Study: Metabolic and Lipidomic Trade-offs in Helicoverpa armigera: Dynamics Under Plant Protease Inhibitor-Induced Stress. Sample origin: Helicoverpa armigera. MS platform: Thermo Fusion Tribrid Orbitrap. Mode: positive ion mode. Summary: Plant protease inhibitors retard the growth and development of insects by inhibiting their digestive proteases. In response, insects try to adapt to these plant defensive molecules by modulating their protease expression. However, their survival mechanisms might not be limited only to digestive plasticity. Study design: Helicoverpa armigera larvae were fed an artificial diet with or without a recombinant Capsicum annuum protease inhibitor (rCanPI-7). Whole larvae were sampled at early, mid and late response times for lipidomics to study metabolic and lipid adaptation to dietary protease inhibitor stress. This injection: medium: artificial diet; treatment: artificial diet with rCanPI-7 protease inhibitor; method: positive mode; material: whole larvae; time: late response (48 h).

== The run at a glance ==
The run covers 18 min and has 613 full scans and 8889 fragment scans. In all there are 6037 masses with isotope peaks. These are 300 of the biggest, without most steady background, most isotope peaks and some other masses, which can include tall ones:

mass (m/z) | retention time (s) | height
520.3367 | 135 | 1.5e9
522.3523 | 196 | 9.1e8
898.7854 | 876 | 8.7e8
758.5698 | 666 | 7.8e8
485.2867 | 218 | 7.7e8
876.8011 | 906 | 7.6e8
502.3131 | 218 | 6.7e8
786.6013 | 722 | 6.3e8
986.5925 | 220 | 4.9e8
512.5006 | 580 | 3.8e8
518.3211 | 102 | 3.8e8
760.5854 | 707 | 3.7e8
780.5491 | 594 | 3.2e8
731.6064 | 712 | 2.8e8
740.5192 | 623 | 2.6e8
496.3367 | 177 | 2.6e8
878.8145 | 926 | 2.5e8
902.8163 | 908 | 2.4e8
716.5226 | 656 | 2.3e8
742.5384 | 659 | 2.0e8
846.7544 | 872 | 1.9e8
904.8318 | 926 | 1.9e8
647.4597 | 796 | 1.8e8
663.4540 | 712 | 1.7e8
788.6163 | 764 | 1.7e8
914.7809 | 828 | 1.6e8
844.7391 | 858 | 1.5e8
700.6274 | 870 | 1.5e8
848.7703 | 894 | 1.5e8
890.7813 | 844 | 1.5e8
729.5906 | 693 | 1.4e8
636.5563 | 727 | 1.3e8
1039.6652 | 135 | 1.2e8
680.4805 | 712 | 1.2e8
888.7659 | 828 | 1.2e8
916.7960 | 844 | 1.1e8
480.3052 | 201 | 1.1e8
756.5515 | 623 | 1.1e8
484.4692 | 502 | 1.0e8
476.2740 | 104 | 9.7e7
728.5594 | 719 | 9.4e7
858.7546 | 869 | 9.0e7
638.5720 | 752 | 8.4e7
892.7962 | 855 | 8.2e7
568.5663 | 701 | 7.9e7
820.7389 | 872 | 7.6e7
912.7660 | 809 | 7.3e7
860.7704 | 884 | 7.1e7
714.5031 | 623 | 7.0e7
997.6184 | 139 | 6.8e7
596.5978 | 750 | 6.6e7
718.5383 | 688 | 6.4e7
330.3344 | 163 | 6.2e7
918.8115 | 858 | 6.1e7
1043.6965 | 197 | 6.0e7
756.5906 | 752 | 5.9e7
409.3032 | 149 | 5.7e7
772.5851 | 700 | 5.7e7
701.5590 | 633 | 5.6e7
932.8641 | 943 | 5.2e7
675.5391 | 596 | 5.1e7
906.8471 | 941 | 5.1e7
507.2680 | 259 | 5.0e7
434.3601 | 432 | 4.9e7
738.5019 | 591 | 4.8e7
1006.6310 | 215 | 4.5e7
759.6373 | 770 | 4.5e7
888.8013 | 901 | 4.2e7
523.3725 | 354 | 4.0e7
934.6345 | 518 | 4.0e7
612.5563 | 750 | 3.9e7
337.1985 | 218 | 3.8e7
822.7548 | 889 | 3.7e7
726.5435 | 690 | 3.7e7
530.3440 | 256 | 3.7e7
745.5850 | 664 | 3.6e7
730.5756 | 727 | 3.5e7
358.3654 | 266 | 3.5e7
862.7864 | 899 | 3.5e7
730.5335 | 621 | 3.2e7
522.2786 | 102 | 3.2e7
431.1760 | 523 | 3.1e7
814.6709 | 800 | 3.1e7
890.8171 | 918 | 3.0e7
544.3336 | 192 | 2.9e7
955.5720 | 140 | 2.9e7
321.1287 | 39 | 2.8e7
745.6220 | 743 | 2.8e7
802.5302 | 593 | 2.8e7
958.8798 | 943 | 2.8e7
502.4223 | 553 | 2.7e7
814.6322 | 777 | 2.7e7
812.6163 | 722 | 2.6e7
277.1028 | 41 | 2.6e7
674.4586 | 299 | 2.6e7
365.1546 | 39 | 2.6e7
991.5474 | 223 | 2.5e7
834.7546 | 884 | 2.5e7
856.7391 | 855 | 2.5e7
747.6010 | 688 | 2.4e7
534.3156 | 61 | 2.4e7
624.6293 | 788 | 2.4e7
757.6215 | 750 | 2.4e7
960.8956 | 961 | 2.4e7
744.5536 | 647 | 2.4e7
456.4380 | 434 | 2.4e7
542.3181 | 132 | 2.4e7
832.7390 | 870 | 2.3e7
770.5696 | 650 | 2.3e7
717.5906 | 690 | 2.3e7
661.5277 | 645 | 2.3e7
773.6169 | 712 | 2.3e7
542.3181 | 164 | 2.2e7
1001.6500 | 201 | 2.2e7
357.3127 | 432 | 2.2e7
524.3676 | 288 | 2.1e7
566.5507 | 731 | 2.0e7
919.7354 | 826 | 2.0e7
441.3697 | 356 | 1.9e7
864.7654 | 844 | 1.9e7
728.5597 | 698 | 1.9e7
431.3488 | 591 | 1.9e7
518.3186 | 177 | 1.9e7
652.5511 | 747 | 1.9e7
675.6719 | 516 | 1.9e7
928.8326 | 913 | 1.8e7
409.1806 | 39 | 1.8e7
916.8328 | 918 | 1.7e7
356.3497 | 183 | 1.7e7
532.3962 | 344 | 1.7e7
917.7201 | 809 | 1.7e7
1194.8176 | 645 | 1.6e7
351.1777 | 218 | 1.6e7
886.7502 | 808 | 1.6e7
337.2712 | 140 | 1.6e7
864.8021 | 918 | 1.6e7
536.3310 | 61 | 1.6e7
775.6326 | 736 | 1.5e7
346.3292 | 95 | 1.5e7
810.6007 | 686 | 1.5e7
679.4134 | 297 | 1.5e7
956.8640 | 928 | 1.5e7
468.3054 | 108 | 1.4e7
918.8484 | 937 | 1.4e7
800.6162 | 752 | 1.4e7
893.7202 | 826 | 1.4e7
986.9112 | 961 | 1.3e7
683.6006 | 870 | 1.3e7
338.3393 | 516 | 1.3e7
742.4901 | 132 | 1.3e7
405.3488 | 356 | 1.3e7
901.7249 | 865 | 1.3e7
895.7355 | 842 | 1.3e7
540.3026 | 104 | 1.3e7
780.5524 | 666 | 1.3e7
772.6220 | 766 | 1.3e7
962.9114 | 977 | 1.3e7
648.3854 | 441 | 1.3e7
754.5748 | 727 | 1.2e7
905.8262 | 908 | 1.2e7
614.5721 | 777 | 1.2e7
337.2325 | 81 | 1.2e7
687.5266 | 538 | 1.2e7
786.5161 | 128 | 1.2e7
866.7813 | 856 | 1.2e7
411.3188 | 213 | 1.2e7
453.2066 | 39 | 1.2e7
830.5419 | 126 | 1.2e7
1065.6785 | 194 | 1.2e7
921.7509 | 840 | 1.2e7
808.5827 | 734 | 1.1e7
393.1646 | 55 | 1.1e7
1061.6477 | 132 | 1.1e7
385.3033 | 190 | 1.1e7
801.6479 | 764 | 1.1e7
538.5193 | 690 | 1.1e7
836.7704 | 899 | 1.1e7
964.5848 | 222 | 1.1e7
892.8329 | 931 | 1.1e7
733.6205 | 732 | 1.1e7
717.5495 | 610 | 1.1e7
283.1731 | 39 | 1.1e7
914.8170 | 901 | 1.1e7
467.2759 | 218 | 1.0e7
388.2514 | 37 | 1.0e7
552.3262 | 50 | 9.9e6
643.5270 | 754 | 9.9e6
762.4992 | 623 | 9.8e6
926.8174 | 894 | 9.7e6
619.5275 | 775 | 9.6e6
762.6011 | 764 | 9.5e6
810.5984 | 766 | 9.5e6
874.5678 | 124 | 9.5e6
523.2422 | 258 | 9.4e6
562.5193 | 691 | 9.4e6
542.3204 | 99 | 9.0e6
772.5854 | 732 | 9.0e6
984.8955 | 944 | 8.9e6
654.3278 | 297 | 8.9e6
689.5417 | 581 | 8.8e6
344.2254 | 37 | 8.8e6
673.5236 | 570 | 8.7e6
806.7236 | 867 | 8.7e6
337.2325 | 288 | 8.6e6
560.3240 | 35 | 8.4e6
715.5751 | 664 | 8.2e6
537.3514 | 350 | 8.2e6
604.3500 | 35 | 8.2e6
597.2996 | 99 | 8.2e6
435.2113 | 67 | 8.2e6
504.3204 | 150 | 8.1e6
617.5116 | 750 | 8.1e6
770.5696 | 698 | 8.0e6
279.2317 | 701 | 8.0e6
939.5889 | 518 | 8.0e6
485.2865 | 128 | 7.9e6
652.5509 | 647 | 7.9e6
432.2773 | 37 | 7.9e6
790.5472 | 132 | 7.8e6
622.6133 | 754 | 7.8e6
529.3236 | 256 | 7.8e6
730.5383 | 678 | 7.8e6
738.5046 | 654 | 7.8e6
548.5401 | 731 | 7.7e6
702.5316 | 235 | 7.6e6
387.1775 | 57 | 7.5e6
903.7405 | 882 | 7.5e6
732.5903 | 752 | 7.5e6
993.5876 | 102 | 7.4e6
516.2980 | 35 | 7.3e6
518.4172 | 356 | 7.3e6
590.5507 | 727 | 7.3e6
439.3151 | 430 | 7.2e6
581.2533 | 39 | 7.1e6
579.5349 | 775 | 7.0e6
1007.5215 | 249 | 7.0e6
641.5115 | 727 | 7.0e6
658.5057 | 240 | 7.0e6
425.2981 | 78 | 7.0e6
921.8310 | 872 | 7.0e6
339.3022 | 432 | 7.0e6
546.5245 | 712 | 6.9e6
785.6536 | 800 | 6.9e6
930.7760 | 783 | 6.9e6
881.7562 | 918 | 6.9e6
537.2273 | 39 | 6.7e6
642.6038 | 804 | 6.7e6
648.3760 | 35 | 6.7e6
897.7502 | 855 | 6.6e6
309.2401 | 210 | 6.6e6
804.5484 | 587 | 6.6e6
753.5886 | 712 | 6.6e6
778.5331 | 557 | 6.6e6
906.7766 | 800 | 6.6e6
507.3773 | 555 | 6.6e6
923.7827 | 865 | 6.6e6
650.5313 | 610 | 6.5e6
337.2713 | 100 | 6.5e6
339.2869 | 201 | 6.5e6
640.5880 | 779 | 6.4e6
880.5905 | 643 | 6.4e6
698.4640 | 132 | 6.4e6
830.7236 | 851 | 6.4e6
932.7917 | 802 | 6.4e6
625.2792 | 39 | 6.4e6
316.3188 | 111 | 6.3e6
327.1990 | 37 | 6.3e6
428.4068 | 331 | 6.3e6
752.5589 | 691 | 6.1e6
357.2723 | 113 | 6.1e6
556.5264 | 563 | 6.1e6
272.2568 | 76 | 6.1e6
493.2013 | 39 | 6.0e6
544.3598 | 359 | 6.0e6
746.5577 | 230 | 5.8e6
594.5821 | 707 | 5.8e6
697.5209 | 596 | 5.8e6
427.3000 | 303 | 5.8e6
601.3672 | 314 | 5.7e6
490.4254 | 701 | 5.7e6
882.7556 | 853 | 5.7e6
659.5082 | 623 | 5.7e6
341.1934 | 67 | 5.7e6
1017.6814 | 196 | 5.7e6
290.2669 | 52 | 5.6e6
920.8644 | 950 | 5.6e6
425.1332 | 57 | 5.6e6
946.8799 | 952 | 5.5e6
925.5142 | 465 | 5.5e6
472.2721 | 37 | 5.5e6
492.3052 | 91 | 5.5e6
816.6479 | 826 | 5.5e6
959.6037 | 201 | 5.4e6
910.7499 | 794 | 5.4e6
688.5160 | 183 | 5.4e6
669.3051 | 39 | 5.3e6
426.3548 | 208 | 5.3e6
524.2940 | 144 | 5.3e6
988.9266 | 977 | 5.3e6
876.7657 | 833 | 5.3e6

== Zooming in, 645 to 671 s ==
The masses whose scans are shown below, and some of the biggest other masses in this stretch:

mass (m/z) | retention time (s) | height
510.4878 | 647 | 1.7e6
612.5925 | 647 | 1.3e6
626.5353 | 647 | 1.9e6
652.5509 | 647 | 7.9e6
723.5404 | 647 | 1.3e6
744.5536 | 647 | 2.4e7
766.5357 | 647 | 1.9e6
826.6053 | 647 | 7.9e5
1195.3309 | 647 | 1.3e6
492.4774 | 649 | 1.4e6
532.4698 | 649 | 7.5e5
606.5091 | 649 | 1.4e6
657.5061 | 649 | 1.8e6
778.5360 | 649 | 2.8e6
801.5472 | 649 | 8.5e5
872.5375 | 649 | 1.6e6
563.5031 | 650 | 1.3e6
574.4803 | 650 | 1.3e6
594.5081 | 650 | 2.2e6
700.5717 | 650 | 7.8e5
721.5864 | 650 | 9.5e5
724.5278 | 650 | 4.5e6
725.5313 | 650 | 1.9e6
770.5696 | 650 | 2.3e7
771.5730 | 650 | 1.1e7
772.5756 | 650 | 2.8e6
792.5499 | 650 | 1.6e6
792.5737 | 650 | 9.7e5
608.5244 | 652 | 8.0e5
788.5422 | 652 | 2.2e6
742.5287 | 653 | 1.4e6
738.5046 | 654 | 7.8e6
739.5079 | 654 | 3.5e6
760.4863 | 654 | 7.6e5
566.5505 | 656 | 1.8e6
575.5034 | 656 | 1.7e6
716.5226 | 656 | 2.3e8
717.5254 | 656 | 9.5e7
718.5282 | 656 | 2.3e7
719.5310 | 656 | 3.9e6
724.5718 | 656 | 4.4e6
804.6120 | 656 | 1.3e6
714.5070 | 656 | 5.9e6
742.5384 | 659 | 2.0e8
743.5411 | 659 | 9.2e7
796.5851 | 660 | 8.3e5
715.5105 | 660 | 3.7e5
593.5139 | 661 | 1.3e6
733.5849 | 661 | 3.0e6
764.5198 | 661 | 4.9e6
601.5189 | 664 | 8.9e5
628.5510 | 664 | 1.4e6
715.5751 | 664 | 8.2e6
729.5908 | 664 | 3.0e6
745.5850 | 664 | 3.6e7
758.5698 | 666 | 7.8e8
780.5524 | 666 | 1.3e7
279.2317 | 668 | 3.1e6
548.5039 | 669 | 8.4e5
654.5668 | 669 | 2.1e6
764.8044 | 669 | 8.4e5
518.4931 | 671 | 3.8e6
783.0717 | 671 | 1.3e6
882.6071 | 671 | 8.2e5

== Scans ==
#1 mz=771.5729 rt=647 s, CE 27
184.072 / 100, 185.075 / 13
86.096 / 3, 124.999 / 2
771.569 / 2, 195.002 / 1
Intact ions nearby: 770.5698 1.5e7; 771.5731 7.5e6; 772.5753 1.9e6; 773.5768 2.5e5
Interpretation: Ion formula C43H81NO8P+; adduct and structure open. Estimated probability 0.97. Class: Glycerophospholipids. The selected precursor is its M+1 isotope peak.

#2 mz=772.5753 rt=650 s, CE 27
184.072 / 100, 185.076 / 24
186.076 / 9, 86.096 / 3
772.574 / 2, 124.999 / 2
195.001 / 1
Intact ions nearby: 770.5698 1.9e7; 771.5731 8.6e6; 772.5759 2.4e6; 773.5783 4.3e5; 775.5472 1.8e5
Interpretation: Ion formula C43H81NO8P+; adduct and structure open. Estimated probability 0.97. Class: Glycerophospholipids. The selected precursor is its M+2 isotope peak.

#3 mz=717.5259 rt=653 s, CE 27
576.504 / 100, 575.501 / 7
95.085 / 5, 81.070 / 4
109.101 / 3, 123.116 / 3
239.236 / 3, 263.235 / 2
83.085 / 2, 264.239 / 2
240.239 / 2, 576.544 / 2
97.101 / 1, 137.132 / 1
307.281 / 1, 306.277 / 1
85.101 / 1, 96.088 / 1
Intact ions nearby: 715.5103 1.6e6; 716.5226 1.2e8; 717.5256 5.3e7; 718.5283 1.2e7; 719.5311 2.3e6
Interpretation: Ion formula C39H75NO8P+; adduct and structure open. The selected precursor is its M+1 isotope peak.

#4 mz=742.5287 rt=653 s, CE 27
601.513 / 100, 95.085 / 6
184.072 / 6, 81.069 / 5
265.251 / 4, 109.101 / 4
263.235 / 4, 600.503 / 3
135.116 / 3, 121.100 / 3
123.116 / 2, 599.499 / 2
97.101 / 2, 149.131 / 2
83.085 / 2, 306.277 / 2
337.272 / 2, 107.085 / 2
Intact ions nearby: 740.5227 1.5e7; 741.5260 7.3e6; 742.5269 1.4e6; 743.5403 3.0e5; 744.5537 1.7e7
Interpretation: Tentative composition C41H75NO8P+. The selected precursor is its M+2 isotope peak. Estimated probability 0.54.

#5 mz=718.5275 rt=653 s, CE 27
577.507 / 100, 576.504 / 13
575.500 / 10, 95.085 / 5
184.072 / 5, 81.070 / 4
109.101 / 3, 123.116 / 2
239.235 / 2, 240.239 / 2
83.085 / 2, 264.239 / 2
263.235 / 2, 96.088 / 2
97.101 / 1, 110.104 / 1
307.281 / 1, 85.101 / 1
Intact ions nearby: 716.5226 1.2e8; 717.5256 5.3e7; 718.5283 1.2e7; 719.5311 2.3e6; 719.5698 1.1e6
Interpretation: Tentative composition C39H75NO8P+. Estimated probability 0.87. Class: Glycerophospholipids. The selected precursor is its M+2 isotope peak.

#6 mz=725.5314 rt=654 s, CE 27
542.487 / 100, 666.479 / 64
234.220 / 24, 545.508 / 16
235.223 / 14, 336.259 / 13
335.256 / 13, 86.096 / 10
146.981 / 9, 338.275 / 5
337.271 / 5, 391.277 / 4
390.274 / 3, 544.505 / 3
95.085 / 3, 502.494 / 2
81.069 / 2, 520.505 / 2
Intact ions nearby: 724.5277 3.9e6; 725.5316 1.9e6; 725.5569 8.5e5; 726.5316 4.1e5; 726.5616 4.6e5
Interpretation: Ion formula C41H75NO7P+; adduct and structure open. The selected precursor is its M+1 isotope peak.

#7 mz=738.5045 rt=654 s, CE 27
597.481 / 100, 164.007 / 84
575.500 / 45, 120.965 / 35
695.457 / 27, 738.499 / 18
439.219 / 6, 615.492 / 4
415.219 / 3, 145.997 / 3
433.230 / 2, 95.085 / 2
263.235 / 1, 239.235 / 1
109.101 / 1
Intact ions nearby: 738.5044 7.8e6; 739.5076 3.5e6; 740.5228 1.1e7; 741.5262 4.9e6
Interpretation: Likely formula C39H74NO8P ([M+Na]+, ion C39H74NNaO8P+). Estimated probability 0.94. Class: Glycerophospholipids.
Peak assignments:
164.007 = C2H8NNaO4P+
439.219 = C21H37NaO6P+
597.481 = C37H66NaO4+ (C2H8NO4P lost)
695.457 = C37H69NaO8P+ (C2H5N lost)
738.499 = C39H74NNaO8P+ precursor

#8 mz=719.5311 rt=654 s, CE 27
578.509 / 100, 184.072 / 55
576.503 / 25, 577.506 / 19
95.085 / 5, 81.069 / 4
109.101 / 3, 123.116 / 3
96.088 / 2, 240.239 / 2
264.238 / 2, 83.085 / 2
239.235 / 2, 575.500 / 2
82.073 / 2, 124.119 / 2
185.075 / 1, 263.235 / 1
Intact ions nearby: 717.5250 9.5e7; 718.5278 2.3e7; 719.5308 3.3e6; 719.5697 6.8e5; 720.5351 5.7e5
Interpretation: Tentative composition C38H76N2O8P+. This ion alone may not settle the call. Estimated probability 0.78.
Peak assignments:
81.069 = C6H9+
95.085 = C7H11+
184.072 = C5H15NO4P+
578.509 = C36H68NO4+ (C2H8NO4P lost)

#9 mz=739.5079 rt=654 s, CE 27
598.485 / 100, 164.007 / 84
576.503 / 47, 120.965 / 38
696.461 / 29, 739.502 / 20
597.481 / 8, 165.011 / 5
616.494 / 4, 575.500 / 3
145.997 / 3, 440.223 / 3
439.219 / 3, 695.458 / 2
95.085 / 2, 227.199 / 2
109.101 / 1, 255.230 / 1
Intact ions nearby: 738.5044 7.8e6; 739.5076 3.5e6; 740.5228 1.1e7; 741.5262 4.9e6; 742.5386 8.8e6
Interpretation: Probably PE 34:2, C39H74NO8P, as [M+Na]+. The selected precursor is its M+1 isotope peak. Estimated probability 0.88.

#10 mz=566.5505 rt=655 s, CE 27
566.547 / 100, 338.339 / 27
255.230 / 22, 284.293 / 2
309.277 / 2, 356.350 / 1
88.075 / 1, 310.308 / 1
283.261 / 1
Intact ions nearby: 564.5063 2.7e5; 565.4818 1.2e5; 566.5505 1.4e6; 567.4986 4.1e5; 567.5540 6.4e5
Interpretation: Tentative composition C36H72NO3+. Estimated probability 0.78.
Peak assignments:
88.075 = C4H10NO+
255.230 = C16H31O2+
284.293 = C18H38NO+
309.277 = C20H37O2+
338.339 = C22H44NO+
356.350 = C22H46NO2+
566.547 = C36H72NO3+ precursor

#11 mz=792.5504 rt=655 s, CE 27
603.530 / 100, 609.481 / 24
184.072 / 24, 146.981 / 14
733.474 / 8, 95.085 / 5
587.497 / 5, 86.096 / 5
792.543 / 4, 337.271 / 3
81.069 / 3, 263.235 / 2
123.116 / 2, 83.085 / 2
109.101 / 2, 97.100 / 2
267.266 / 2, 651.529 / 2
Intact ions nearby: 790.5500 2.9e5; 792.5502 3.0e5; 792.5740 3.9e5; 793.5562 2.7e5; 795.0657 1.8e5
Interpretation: Likely formula C43H80NO8P ([M+Na]+, ion C43H80NNaO8P+). Estimated probability 0.93. Class: Glycerophospholipids.
Peak assignments:
86.096 = C5H12N+
95.085 = C7H11+
146.981 = C2H5NaO4P+
733.474 = C40H71NaO8P+ (C3H9N lost)
792.543 = C43H80NNaO8P+ precursor

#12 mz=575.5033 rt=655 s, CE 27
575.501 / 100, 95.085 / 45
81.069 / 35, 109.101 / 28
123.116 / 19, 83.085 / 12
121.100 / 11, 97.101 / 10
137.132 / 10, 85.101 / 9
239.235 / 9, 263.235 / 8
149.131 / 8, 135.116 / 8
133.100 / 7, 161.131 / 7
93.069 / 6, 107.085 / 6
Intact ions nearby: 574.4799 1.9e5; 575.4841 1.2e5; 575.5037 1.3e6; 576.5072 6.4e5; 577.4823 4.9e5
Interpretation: Likely formula C37H68O5 ([M+H-H2O]+, ion C37H67O4+). Estimated probability 0.89. Class: Glycerolipids. A better scan would help confirm this.
Peak assignments:
81.069 = C6H9+
83.085 = C6H11+
85.101 = C6H13+
93.069 = C7H9+
95.085 = C7H11+
97.101 = C7H13+
107.085 = C8H11+
109.101 = C8H13+
121.100 = C9H13+
123.116 = C9H15+
133.100 = C10H13+
135.116 = C10H15+
137.132 = C10H17+
149.131 = C11H17+
161.131 = C12H17+
239.235 = C16H31O+
263.235 = C18H31O+
575.501 = C37H67O4+ precursor

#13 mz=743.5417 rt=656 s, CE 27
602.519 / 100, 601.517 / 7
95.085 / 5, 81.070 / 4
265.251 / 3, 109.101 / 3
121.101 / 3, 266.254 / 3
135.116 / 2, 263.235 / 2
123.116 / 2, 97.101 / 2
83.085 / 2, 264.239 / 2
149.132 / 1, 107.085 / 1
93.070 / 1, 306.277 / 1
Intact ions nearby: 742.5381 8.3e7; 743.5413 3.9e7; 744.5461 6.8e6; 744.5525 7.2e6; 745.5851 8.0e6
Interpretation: Ion formula C41H77NO8P+; adduct and structure open. The selected precursor is its M+1 isotope peak.

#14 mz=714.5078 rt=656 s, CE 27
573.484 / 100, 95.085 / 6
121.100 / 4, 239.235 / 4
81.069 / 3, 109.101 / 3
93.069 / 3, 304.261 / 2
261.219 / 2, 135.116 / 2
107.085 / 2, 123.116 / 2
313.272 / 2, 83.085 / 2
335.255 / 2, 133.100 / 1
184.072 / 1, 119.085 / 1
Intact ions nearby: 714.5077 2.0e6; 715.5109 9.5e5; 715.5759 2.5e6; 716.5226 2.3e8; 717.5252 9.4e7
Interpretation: [M+H]+ of PE 34:3, C39H72NO8P (rule-based lipid annotation).
Peak assignments:
95.085 = C7H11+
573.484 = C37H65O4+ (C2H8NO4P lost)

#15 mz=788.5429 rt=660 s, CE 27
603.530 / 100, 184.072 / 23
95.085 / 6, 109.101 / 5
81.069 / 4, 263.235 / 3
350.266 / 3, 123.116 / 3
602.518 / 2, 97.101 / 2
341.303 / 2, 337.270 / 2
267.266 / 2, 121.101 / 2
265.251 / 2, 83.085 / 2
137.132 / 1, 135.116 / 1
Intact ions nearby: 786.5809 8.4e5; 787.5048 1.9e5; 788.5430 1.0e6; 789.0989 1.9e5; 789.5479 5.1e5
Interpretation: phosphatidylserine; PS 36:2; C42H78NO10P; [M+H]+.
Peak assignments:
95.085 = C7H11+
109.101 = C8H13+
603.530 = C39H71O4+ (C3H8NO6P lost)

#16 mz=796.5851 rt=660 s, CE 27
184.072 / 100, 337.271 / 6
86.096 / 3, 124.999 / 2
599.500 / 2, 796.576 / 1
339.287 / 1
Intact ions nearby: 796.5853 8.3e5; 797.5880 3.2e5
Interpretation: Ion formula C45H83NO8P+; adduct and structure open. Estimated probability 1.00. Class: Glycerophospholipids.
Peak assignments:
184.072 = C5H15NO4P+
337.271 = C21H37O3+
796.576 = C45H83NO8P+ precursor

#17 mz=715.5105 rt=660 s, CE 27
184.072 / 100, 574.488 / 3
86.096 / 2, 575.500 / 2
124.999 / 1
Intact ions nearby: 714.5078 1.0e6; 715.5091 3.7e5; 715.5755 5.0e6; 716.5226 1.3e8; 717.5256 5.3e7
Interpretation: Ion formula C39H73NO8P+; adduct and structure open. Estimated probability 0.97. Class: Glycerophospholipids. The selected precursor is its M+1 isotope peak. The spectrum may be mixed.

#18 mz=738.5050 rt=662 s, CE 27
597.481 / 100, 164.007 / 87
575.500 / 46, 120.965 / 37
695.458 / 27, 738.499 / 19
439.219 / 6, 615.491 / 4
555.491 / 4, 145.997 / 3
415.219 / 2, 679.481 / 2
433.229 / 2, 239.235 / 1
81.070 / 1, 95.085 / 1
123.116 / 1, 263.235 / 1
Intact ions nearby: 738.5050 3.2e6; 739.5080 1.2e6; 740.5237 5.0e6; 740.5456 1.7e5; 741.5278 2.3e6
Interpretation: Likely formula C39H74NO8P ([M+Na]+, ion C39H74NNaO8P+). Estimated probability 0.94. Class: Glycerophospholipids.
Peak assignments:
164.007 = C2H8NNaO4P+
439.219 = C21H37NaO6P+
597.481 = C37H66NaO4+ (C2H8NO4P lost)
695.458 = C37H69NaO8P+ (C2H5N lost)
738.499 = C39H74NNaO8P+ precursor

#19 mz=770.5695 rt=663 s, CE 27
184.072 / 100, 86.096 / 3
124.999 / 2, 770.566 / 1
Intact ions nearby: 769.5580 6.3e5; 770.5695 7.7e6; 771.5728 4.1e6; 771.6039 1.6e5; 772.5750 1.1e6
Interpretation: Elutes with scan 11, and the two masses fit one molecule, C43H80NO8P, as [M+Na]+ there and [M+H]+ here. So this ion is probably C43H81NO8P+.
Peak assignments:
184.072 = C5H15NO4P+
770.566 = C43H81NO8P+ precursor

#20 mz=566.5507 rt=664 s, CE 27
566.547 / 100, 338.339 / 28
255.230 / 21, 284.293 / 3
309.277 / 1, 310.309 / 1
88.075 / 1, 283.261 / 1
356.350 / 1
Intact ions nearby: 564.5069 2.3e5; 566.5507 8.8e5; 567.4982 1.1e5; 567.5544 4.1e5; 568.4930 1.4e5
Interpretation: Tentative composition C36H72NO3+. Estimated probability 0.78.
Peak assignments:
255.230 = C16H31O2+
284.293 = C18H38NO+
309.277 = C20H37O2+
338.339 = C22H44NO+
566.547 = C36H72NO3+ precursor

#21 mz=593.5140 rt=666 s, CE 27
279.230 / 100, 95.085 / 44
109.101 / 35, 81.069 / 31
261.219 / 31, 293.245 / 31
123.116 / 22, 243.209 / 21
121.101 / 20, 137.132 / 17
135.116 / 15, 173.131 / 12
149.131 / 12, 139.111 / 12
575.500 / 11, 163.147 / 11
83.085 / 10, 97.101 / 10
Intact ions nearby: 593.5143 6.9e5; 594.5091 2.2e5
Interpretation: Ion formula C37H69O5+; adduct and structure open. Estimated probability 0.93. Class: Fatty Acyls.
Peak assignments:
81.069 = C6H9+
83.085 = C6H11+
95.085 = C7H11+
97.101 = C7H13+
109.101 = C8H13+
121.101 = C9H13+
123.116 = C9H15+
135.116 = C10H15+
137.132 = C10H17+
139.111 = C9H15O+
149.131 = C11H17+
163.147 = C12H19+
173.131 = C13H17+
243.209 = C18H27+
261.219 = C18H29O+
279.230 = C18H31O2+
293.245 = C19H33O2+
575.500 = C37H67O4+ (H2O lost)

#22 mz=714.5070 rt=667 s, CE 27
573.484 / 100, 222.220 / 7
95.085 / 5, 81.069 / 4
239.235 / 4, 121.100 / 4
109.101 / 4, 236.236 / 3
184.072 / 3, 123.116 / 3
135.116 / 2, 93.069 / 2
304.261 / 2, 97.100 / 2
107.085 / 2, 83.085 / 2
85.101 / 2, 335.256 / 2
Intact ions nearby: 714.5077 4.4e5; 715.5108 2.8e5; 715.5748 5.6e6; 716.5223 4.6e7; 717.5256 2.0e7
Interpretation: [M+H]+ of PE 34:3, C39H72NO8P (rule-based lipid annotation). Only the total of carbons and double bonds is known.
Peak assignments:
81.069 = C6H9+
95.085 = C7H11+
222.220 = C15H28N+
239.235 = C16H31O+
573.484 = C37H65O4+ (C2H8NO4P lost)

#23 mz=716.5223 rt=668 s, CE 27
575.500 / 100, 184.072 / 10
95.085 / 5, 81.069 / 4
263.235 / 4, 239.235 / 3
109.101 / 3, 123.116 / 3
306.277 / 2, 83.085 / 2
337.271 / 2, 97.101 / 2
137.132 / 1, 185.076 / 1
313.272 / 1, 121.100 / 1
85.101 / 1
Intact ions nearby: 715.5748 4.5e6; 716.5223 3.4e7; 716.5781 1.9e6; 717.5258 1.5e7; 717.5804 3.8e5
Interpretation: This mass peaks at the same time as that of scan 7, and together they fit one molecule, C39H74NO8P, as [M+Na]+ there and [M+H]+ here. So this ion is probably C39H75NO8P+.
Peak assignments:
95.085 = C7H11+
184.072 = C5H15NO4P+
575.500 = C37H67O4+ (C2H8NO4P lost)

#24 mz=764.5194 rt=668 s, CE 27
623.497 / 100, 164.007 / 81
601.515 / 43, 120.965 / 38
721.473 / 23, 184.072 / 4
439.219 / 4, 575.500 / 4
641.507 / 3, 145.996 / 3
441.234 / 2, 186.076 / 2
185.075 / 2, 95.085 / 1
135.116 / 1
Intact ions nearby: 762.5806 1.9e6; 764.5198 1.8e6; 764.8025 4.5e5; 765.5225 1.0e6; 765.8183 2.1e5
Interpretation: Likely formula C41H76NO8P ([M+Na]+, ion C41H76NNaO8P+). Estimated probability 0.98. Class: Glycerophospholipids.
Peak assignments:
164.007 = C2H8NNaO4P+
623.497 = C39H68NaO4+ (C2H8NO4P lost)
721.473 = C39H71NaO8P+ (C2H5N lost)

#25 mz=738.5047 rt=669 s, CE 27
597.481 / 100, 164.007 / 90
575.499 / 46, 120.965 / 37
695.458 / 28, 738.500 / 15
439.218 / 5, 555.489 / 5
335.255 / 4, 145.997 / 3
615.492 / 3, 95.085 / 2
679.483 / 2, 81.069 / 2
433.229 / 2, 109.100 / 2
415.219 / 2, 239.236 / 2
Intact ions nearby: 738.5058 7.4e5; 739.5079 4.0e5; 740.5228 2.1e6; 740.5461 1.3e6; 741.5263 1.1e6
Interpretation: Likely formula C39H74NO8P ([M+Na]+, ion C39H74NNaO8P+). Estimated probability 0.94. Class: Glycerophospholipids.
Peak assignments:
164.007 = C2H8NNaO4P+
439.218 = C21H37NaO6P+
597.481 = C37H66NaO4+ (C2H8NO4P lost)
695.458 = C37H69NaO8P+ (C2H5N lost)
738.500 = C39H74NNaO8P+ precursor

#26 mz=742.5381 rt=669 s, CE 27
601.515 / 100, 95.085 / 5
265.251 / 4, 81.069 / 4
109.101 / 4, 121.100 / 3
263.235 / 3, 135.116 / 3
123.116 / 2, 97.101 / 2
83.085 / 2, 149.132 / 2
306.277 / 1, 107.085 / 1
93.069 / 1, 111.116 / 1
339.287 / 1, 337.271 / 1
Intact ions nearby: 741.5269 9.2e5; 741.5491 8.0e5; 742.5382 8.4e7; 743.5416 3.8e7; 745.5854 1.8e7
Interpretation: Appears at about the same time as scan 24, and the two masses fit one molecule, C41H76NO8P, as [M+Na]+ there and [M+H]+ here. Level 3: PE 36:3 | C41H76NO8P | [M+H]+.
Peak assignments:
95.085 = C7H11+
265.251 = C18H33O+
601.515 = C39H69O4+ (C2H8NO4P lost)

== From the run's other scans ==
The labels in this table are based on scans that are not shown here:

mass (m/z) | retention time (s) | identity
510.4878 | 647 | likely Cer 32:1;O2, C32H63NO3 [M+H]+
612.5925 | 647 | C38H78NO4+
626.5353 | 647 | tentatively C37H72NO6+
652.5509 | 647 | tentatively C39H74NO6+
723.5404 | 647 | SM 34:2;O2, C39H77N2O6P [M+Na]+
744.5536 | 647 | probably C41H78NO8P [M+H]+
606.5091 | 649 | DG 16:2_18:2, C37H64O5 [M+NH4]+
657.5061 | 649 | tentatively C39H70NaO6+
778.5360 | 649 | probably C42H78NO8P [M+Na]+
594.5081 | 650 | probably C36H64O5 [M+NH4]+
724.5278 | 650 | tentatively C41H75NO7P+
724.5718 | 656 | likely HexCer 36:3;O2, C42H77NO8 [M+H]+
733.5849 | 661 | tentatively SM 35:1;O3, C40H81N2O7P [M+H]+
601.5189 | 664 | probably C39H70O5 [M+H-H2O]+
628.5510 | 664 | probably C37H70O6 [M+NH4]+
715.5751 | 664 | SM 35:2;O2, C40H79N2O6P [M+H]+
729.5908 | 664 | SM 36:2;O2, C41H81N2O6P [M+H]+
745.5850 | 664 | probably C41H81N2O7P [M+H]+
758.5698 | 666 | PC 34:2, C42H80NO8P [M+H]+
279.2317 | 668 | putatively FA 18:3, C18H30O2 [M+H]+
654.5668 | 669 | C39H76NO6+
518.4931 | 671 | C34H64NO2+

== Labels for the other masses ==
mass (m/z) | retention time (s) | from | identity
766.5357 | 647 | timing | probably [M+Na]+ of the molecule that gives 744.5536 (C41H78NO8P)
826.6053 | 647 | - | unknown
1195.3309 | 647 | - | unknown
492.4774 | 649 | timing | probably [M+H-H2O]+ of the molecule that gives 510.4878 (likely Cer 32:1;O2)
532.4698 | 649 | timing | probably [M+Na]+ of the molecule that gives 510.4878 (likely Cer 32:1;O2)
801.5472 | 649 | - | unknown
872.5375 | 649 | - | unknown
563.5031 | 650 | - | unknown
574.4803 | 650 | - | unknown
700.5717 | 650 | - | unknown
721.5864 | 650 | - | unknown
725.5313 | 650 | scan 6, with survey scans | probably an isotope peak of 724.5278
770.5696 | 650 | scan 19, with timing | probably [M+H]+ of the molecule that gives 792.5499 (C43H80NO8P)
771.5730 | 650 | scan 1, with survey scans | probably an isotope peak of 770.5696
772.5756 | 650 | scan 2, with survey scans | probably an isotope peak of 770.5696
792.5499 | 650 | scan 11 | probably C43H80NO8P [M+Na]+
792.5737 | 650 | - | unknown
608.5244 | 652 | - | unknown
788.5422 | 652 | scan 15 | PS 36:2, C42H78NO10P [M+H]+
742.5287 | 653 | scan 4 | perhaps an isotope peak of C41H75NO8P+
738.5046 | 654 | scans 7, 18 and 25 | probably C39H74NO8P [M+Na]+
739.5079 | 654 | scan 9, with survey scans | probably an isotope peak of 738.5046
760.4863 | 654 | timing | probably [M+2Na-H]+ of the molecule that gives 738.5046 (C39H74NO8P)
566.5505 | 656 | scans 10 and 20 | tentatively C36H72NO3+
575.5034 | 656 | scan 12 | probably C37H68O5 [M+H-H2O]+
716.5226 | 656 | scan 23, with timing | probably [M+H]+ of the molecule that gives 738.5046 (C39H74NO8P)
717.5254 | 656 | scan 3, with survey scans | probably an isotope peak of 716.5226
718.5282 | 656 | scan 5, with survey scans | probably an isotope peak of 716.5226
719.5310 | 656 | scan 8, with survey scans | probably an isotope peak of 716.5226, and not the ion that its scan alone suggests
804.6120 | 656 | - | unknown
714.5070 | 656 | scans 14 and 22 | PE 34:3, C39H72NO8P [M+H]+
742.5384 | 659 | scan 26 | PE 36:3, C41H76NO8P [M+H]+
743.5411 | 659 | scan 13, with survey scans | probably an isotope peak of 742.5384
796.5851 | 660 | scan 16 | C45H83NO8P+
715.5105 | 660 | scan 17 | perhaps an isotope peak of C39H73NO8P+
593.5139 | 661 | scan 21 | C37H69O5+
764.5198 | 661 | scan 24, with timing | probably [M+Na]+ of the molecule that gives 742.5384 (PE 36:3)
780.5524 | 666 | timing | probably [M+Na]+ of the molecule that gives 758.5698 (PC 34:2)
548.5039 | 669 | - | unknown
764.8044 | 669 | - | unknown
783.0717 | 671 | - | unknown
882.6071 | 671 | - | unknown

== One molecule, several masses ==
- At 647 s, 3 masses probably come from one molecule, likely Cer 32:1;O2 (C32H63NO3): 510.4878 [M+H]+, 532.4698 [M+Na]+ and 492.4774 [M+H-H2O]+.
- At 647 s, 2 masses probably come from one molecule, C41H78NO8P: 744.5536 [M+H]+ and 766.5357 [M+Na]+.
- At 650 s, 2 masses probably come from one molecule, C43H80NO8P: 792.5499 [M+Na]+ and 770.5696 [M+H]+.
- At 654 s, 3 masses probably come from one molecule, C39H74NO8P: 738.5046 [M+Na]+, 716.5226 [M+H]+ and 760.4863 [M+2Na-H]+.
- At 659 s, 2 masses probably come from one molecule, PE 36:3 (C41H76NO8P): 742.5384 [M+H]+ and 764.5198 [M+Na]+.
- At 666 s, 2 masses probably come from one molecule, PC 34:2 (C42H80NO8P): 758.5698 [M+H]+ and 780.5524 [M+Na]+.